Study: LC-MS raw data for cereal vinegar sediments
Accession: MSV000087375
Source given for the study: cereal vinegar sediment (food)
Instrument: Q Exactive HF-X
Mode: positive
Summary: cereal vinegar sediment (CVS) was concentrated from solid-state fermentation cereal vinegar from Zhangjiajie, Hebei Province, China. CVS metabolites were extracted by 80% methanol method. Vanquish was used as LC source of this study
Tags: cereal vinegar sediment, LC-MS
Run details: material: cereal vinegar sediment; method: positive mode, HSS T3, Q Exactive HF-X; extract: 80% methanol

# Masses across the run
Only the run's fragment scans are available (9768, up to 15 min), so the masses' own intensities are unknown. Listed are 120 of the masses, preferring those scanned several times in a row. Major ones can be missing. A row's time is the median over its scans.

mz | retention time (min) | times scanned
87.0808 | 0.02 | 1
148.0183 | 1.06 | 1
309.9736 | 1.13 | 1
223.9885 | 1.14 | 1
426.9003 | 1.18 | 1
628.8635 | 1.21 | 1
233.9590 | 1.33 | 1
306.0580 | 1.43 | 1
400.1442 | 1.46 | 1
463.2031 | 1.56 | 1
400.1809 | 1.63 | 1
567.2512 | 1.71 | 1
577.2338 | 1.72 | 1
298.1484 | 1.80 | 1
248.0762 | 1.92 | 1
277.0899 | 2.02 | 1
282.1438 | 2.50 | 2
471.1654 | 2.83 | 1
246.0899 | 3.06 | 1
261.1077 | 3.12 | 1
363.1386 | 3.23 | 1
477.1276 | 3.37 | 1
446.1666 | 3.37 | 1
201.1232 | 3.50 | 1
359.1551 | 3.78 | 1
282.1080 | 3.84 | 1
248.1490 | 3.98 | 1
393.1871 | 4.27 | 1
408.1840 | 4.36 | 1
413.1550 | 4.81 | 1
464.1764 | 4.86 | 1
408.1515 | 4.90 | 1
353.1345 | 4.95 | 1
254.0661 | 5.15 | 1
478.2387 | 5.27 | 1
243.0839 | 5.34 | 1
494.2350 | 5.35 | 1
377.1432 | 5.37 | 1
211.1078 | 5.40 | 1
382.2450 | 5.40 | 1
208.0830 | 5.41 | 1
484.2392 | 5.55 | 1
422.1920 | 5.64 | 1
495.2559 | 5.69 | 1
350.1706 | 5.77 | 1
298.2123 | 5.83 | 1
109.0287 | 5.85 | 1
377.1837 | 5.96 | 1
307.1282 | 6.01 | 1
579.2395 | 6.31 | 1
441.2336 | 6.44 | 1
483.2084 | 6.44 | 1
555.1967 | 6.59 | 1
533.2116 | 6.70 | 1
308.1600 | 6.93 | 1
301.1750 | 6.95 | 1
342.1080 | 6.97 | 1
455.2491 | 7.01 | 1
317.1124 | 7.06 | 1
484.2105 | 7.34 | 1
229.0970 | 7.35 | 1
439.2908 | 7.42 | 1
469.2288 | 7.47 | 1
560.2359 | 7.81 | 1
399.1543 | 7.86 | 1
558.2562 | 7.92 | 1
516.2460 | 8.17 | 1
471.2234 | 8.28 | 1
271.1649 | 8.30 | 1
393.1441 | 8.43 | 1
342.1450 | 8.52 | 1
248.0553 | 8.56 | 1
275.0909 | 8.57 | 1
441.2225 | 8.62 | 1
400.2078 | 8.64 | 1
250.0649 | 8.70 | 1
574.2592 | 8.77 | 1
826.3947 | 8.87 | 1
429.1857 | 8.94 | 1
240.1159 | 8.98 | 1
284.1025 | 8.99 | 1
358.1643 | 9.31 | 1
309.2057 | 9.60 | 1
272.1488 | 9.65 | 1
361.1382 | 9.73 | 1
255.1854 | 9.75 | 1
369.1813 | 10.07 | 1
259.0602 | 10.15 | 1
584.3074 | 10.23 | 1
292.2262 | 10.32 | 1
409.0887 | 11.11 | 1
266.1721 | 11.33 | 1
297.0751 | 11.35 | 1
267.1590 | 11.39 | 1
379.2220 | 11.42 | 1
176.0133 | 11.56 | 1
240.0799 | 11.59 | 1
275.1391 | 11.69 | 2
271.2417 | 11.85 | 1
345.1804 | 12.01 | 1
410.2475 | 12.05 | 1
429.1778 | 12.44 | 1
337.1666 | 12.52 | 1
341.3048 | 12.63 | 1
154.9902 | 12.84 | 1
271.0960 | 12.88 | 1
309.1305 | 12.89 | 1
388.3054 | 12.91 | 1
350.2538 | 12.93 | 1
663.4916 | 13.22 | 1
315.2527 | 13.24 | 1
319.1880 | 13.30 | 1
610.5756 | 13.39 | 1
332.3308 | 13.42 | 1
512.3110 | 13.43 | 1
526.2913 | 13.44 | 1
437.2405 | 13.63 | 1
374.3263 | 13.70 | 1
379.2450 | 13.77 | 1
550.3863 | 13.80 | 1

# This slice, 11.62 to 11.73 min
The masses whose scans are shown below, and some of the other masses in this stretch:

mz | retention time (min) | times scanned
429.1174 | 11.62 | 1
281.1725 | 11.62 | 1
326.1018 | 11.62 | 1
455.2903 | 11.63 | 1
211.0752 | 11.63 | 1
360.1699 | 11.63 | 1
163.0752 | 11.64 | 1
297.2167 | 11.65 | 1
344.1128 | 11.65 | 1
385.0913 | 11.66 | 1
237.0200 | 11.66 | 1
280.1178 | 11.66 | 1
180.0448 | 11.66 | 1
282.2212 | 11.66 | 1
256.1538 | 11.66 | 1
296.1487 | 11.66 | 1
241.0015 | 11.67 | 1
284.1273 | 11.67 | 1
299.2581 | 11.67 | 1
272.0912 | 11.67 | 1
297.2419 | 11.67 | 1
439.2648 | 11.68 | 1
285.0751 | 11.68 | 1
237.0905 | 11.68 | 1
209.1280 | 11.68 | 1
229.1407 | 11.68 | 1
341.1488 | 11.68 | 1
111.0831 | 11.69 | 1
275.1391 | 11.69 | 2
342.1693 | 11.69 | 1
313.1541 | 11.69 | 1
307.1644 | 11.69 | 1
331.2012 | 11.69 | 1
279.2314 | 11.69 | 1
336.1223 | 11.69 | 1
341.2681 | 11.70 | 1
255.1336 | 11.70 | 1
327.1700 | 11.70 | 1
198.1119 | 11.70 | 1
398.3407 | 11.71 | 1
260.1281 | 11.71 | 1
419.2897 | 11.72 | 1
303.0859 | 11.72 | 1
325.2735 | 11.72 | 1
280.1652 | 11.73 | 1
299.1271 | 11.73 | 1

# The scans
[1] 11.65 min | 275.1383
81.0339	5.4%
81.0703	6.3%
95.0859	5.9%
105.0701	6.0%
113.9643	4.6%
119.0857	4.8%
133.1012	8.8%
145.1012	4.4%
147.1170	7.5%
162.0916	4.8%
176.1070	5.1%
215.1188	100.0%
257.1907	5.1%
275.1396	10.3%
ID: Ion formula probably C15H19N2O3+. Confidence 0.84.
Peaks:
- m/z 81.0339 C5H5O+ (loss of C10H14N2O2)
- m/z 81.0703 C6H9+ (loss of C9H10N2O3)
- m/z 95.0859 C7H11+ (loss of C8H8N2O3)
- m/z 105.0701 C8H9+ (loss of C7H10N2O3)
- m/z 119.0857 C9H11+ (loss of C6H8N2O3)
- m/z 133.1012 C10H13+ (loss of C5H6N2O3)
- m/z 145.1012 C11H13+ (loss of C4H6N2O3)
- m/z 147.1170 C11H15+ (loss of C4H4N2O3)
- m/z 162.0916 C10H12NO+ (loss of C5H7NO2)
- m/z 176.1070 C11H14NO+ (loss of C4H5NO2)
- m/z 215.1188 C13H15N2O+ (loss of C2H4O2)
- m/z 275.1396 C15H19N2O3+ (precursor)

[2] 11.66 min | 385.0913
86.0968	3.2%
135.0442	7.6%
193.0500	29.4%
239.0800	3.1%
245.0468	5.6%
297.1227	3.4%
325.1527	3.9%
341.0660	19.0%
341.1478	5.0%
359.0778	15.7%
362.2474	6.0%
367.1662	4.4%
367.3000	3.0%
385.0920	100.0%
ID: Possibly a dimer of the ion at 193.0500. By mass alone: 86.0968 C5H12N+.

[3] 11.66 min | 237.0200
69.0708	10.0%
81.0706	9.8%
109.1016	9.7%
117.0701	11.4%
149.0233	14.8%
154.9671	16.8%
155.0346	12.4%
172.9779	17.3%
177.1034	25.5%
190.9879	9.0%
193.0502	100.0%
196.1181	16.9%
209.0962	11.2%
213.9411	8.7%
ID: By mass alone: 117.0701 C9H9+.

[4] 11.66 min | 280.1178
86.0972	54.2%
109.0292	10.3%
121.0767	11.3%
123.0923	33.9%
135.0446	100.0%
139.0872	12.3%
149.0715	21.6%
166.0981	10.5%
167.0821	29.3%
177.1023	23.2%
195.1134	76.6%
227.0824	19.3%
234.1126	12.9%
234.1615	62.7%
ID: Ion formula probably C14H18NO5+.

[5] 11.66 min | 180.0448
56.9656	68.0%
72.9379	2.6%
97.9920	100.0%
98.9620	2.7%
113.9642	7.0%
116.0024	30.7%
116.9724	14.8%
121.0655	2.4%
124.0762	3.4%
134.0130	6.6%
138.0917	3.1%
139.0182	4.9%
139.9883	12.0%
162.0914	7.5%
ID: Probably not a sample metabolite as such: calcium adduct ion, CaC6H10N3O+. Confidence 0.94.

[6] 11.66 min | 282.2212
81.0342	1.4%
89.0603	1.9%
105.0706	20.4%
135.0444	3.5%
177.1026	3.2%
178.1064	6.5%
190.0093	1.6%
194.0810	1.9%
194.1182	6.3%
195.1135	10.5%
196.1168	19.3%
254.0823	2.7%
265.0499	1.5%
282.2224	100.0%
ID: By mass alone: 105.0706 C8H9+, 81.0342 C5H5O+.

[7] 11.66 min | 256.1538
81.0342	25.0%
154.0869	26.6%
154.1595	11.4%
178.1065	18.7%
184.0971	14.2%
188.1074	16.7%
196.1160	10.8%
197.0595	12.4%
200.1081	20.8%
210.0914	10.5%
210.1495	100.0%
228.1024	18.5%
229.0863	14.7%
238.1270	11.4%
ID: Ion formula probably C13H22NO4+. Confidence 0.90. Likely class: Carboxylic acids and derivatives.
Peaks:
- m/z 81.0342 C5H5O+ (loss of C8H17NO3)
- m/z 154.0869 C8H12NO2+ (loss of C5H10O2)
- m/z 154.1595 C10H20N+ (loss of C3H2O4)
- m/z 184.0971 C9H14NO3+ (loss of C4H8O)
- m/z 188.1074 C12H14NO+
- m/z 210.1495 C12H20NO2+ (loss of CH2O2)

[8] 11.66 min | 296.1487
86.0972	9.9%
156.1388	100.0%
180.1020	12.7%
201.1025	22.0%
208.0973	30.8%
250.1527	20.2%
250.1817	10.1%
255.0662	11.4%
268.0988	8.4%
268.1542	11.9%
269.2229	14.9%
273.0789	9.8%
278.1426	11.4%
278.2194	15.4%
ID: Likely formula C15H21NO5 ([M+H]+, ion C15H22NO5+). Confidence 0.71.
Peaks:
- m/z 86.0972 C5H12N+
- m/z 156.1388 C9H18NO+ (loss of C6H4O4)
- m/z 180.1020 C10H14NO2+ (loss of C5H8O3)
- m/z 208.0973 C11H14NO3+ (loss of C4H8O2)
Structure candidates for C15H21NO5 [M+H]+, most likely first:
- N-[3-acetyl-4-(2,3-dihydroxypropoxy)phenyl]butanamide, CCCC(=O)Nc1ccc(OCC(O)CO)c(C(C)=O)c1, p=0.14
- none of these, p=0.86

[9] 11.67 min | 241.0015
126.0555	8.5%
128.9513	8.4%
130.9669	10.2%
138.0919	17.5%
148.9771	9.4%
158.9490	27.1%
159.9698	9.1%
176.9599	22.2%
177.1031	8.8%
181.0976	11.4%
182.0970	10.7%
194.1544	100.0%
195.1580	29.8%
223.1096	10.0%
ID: Not annotated.

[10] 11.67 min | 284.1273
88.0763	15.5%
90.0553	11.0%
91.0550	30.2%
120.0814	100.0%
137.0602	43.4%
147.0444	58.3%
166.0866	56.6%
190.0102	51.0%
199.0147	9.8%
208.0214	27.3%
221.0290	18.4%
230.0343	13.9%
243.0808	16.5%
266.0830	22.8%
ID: Likely formula C17H17NO3 ([M+H]+, ion C17H18NO3+). Confidence 0.84.
Peaks:
- m/z 88.0763 C4H10NO+ (loss of C13H8O2)
- m/z 90.0553 C3H8NO2+ (loss of C14H10O)
- m/z 91.0550 C7H7+ (loss of C10H11NO3)
- m/z 120.0814 C8H10N+ (loss of C9H8O3)
- m/z 137.0602 C8H9O2+ (loss of C9H9NO)
- m/z 147.0444 C9H7O2+ (loss of C8H11NO)
- m/z 166.0866 C9H12NO2+ (loss of C8H6O)

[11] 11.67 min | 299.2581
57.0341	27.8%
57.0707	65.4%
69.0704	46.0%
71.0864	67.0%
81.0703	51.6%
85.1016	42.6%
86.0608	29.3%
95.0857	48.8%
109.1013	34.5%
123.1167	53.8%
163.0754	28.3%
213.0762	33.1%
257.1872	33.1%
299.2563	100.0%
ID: By mass alone: 109.1013 C8H13+, 95.0857 C7H11+, 86.0608 C4H8NO+, 85.1016 C6H13+, 81.0703 C6H9+, 69.0704 C5H9+, 57.0341 C3H5O+.

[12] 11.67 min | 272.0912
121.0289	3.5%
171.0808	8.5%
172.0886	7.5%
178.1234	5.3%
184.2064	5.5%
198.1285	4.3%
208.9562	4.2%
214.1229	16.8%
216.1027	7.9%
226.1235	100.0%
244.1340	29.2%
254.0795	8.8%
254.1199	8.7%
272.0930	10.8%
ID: Probably not a sample metabolite as such: calcium adduct ion, CaC9H18N3O4+. Confidence 0.52.

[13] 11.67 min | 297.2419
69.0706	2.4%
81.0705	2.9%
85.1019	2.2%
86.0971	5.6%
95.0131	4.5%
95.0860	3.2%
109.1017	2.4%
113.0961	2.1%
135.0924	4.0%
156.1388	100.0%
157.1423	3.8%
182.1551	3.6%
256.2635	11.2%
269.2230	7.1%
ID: Ion formula probably C18H33O3+. Some main peaks are unassigned, so the spectrum may be mixed.

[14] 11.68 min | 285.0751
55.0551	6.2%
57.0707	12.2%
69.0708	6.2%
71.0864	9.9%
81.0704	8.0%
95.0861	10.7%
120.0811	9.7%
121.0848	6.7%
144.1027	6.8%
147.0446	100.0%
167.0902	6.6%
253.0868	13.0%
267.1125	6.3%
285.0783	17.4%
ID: Ion formula probably C16H13O5+. Possibly formed in the source. Confidence 0.89.
Peaks:
- m/z 55.0551 C4H7+
- m/z 147.0446 C9H7O2+ (loss of C7H6O3)
- m/z 285.0783 C16H13O5+ (precursor)

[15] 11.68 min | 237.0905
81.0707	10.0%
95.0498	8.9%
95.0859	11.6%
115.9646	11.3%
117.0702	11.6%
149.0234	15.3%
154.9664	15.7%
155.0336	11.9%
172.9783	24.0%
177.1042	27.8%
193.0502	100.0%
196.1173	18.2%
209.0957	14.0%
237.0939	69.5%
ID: Mass differences fit CO to 209.0957. By mass alone: 117.0702 C9H9+, 95.0859 C7H11+, 95.0498 C6H7O+, 81.0707 C6H9+.

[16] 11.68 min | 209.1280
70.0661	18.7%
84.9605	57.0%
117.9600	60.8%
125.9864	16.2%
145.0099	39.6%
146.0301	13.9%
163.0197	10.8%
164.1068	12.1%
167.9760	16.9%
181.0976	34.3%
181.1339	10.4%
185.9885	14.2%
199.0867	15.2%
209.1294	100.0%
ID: Ion formula probably C11H17N2O2+.

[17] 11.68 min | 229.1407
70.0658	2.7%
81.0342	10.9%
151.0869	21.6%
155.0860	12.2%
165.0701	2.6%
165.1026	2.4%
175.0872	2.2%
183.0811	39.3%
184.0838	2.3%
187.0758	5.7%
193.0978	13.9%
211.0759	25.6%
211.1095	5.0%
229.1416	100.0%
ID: Not annotated.

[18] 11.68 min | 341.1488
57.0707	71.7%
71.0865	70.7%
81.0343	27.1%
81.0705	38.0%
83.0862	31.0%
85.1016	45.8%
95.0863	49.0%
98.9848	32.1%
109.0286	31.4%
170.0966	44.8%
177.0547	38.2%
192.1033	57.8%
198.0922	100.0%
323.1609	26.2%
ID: By mass alone: 170.0966 C12H12N+, 109.0286 C6H5O2+, 95.0863 C7H11+, 85.1016 C6H13+, 83.0862 C6H11+, 81.0705 C6H9+, 81.0343 C5H5O+.

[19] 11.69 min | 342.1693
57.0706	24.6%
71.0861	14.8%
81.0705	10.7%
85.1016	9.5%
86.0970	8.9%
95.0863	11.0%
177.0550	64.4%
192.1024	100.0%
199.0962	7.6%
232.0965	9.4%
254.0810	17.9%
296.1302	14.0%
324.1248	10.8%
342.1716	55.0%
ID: Ion formula probably C20H24NO4+. Confidence 0.63.
Peaks:
- m/z 57.0706 C4H9+
- m/z 71.0861 C5H11+
- m/z 81.0705 C6H9+
- m/z 85.1016 C6H13+
- m/z 86.0970 C5H12N+
- m/z 95.0863 C7H11+
- m/z 177.0550 C10H9O3+ (loss of C10H15NO)
- m/z 192.1024 C11H14NO2+ (loss of C9H10O2)
- m/z 296.1302 C18H18NO3+ (loss of C2H6O)
- m/z 342.1716 C20H24NO4+ (precursor)

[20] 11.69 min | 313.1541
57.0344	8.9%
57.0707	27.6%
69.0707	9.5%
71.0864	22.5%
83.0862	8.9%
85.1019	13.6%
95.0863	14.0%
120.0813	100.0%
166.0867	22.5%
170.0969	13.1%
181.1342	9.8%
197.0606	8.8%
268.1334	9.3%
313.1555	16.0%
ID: [M+H]+ of C18H20N2O3; probably Phe-Phe, NC(Cc1ccccc1)C(=O)NC(Cc1ccccc1)C(=O)O or a near isomer. Confidence 0.86.
Peaks:
- m/z 57.0344 C3H5O+
- m/z 57.0707 C4H9+
- m/z 69.0707 C5H9+
- m/z 71.0864 C5H11+
- m/z 83.0862 C6H11+
- m/z 85.1019 C6H13+
- m/z 95.0863 C7H11+
- m/z 120.0813 C8H10N+ (loss of C10H11NO3)
- m/z 166.0867 C9H12NO2+ (loss of C9H9NO)
- m/z 170.0969 C12H12N+ (loss of C6H9NO3)
- m/z 181.1342 C10H17N2O+ (loss of C8H4O2)
- m/z 197.0606 C13H9O2+ (loss of C5H12N2O)
- m/z 268.1334 C17H18NO2+ (loss of CH3NO)
- m/z 313.1555 C18H21N2O3+ (precursor)

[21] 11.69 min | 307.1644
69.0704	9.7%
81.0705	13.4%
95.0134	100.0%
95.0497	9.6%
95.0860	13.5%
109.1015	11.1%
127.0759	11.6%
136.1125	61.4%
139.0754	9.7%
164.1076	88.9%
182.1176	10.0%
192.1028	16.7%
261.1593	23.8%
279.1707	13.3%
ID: Mass differences fit CO to 279.1707, CH2O2 to 261.1593. Formula candidates: C16H23N2O4+, score 0.67. The first would be C16H22N2O4 as [M+H]+. If C16H23N2O4+: assigned product ions: 279.1707 C15H23N2O3+, 192.1028 C11H14NO2+, 182.1176 C10H16NO2+, 164.1076 C10H14NO+, 139.0754 C8H11O2+, 136.1125 C9H14N+, 127.0759 C7H11O2+, 109.1015 C8H13+, 95.0860 C7H11+, 95.0497 C6H7O+, 95.0134 C5H3O2+, 81.0705 C6H9+, 69.0704 C5H9+.

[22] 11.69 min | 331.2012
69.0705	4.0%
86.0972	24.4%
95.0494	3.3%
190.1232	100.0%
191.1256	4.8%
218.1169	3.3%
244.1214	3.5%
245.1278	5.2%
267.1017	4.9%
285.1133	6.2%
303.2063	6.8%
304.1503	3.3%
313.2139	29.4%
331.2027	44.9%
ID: Formula candidates: C19H27N2O3+, score 0.52. The first would be C19H26N2O3 as [M+H]+. If C19H27N2O3+: assigned product ions: 190.1232 C12H16NO+, 86.0972 C5H12N+, 69.0705 C5H9+.

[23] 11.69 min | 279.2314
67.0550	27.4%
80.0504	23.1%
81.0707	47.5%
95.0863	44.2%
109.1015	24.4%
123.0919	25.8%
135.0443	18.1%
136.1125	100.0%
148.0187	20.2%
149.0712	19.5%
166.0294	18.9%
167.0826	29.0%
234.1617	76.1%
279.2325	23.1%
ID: By mass alone: 109.1015 C8H13+, 95.0863 C7H11+, 81.0707 C6H9+, 67.0550 C5H7+.

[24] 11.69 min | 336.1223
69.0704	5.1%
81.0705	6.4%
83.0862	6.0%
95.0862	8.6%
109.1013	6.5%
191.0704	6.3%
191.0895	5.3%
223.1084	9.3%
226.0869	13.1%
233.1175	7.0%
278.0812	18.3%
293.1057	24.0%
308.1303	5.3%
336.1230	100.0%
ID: Ion formula probably C20H18NO4+. A better scan would help confirm this. Confidence 0.72.
Peaks:
- m/z 69.0704 C5H9+
- m/z 81.0705 C6H9+
- m/z 83.0862 C6H11+
- m/z 95.0862 C7H11+
- m/z 191.0704 C11H11O3+ (loss of C9H7NO)
- m/z 226.0869 C14H12NO2+ (loss of C6H6O2)
- m/z 293.1057 C18H15NO3+•
- m/z 308.1303 C19H18NO3+ (loss of CO)
- m/z 336.1230 C20H18NO4+ (precursor)

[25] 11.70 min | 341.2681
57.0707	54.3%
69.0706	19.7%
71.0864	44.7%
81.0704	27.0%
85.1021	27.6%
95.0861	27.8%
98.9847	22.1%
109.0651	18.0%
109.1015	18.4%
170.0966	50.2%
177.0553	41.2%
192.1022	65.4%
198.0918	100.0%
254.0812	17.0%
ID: By mass alone: 109.1015 C8H13+, 109.0651 C7H9O+, 95.0861 C7H11+, 81.0704 C6H9+, 69.0706 C5H9+.

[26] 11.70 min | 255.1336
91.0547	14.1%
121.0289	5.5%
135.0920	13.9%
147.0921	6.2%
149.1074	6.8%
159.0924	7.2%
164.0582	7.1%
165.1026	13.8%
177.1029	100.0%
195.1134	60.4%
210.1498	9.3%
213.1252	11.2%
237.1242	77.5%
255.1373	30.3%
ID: Likely formula C12H18N2O4 ([M+H]+, ion C12H19N2O4+). Confidence 0.94.
Peaks:
- m/z 91.0547 C7H7+ (loss of C5H12N2O4)
- m/z 121.0289 C7H5O2+ (loss of C5H14N2O2)
- m/z 135.0920 C8H11N2+ (loss of C4H8O4)
- m/z 147.0921 C9H11N2+ (loss of C3H8O4)
- m/z 149.1074 C9H13N2+ (loss of C3H6O4)
- m/z 159.0924 C10H11N2+
- m/z 165.1026 C9H13N2O+ (loss of C3H6O3)
- m/z 177.1029 C10H13N2O+ (loss of C2H6O3)
- m/z 195.1134 C10H15N2O2+ (loss of C2H4O2)
- m/z 213.1252 C10H17N2O3+ (loss of C2H2O)
- m/z 237.1242 C12H17N2O3+ (loss of H2O)
- m/z 255.1373 C12H19N2O4+ (precursor)

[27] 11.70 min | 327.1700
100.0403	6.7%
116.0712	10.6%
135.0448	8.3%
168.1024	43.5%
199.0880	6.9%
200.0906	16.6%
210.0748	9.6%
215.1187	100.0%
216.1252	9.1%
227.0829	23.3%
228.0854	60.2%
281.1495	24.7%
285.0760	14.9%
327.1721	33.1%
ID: By mass alone: 116.0712 C5H10NO2+, 100.0403 C4H6NO2+.

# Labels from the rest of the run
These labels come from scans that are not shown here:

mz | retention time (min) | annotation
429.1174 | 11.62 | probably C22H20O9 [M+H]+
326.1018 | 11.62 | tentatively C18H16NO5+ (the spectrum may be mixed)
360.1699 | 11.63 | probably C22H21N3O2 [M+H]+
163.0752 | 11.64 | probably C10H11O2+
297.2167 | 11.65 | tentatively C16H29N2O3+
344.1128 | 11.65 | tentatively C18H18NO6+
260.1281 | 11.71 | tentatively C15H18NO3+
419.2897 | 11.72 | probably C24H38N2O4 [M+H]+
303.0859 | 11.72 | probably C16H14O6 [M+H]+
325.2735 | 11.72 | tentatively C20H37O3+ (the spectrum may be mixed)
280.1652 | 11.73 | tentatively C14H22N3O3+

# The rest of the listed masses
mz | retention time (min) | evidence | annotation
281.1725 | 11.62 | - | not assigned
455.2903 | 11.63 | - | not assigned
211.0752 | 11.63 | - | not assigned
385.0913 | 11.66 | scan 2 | not assigned
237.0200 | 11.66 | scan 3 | not assigned
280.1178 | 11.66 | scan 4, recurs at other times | tentatively C14H18NO5+ (perhaps background, or a peak's tail)
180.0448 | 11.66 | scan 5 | probably a calcium adduct ion
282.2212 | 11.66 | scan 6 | not assigned
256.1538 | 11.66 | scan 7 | tentatively C13H22NO4+
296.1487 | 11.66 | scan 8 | probably C15H21NO5 [M+H]+
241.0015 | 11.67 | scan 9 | not assigned
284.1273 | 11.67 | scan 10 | probably C17H17NO3 [M+H]+
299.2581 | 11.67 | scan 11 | not assigned
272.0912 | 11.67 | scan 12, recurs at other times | probably a calcium adduct ion (perhaps background, or a peak's tail)
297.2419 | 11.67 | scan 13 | tentatively C18H33O3+ (the spectrum may be mixed)
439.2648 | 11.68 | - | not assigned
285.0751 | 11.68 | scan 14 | tentatively C16H13O5+
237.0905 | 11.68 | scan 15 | not assigned
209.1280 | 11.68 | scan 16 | tentatively C11H17N2O2+
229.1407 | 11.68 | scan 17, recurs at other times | not assigned (perhaps background, or a peak's tail)
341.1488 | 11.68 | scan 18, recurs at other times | not assigned (perhaps background, or a peak's tail)
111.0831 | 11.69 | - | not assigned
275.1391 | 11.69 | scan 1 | tentatively C15H19N2O3+
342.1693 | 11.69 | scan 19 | tentatively C20H24NO4+
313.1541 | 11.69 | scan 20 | likely Phe-Phe or an isomer, C18H20N2O3 [M+H]+
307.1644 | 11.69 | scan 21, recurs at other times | not assigned (perhaps background, or a peak's tail)
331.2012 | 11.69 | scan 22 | not assigned
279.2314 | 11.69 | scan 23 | not assigned
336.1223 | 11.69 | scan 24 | tentatively C20H18NO4+
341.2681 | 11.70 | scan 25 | not assigned
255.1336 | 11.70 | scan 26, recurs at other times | probably C12H18N2O4 [M+H]+ (perhaps background, or a peak's tail)
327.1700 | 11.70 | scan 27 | not assigned
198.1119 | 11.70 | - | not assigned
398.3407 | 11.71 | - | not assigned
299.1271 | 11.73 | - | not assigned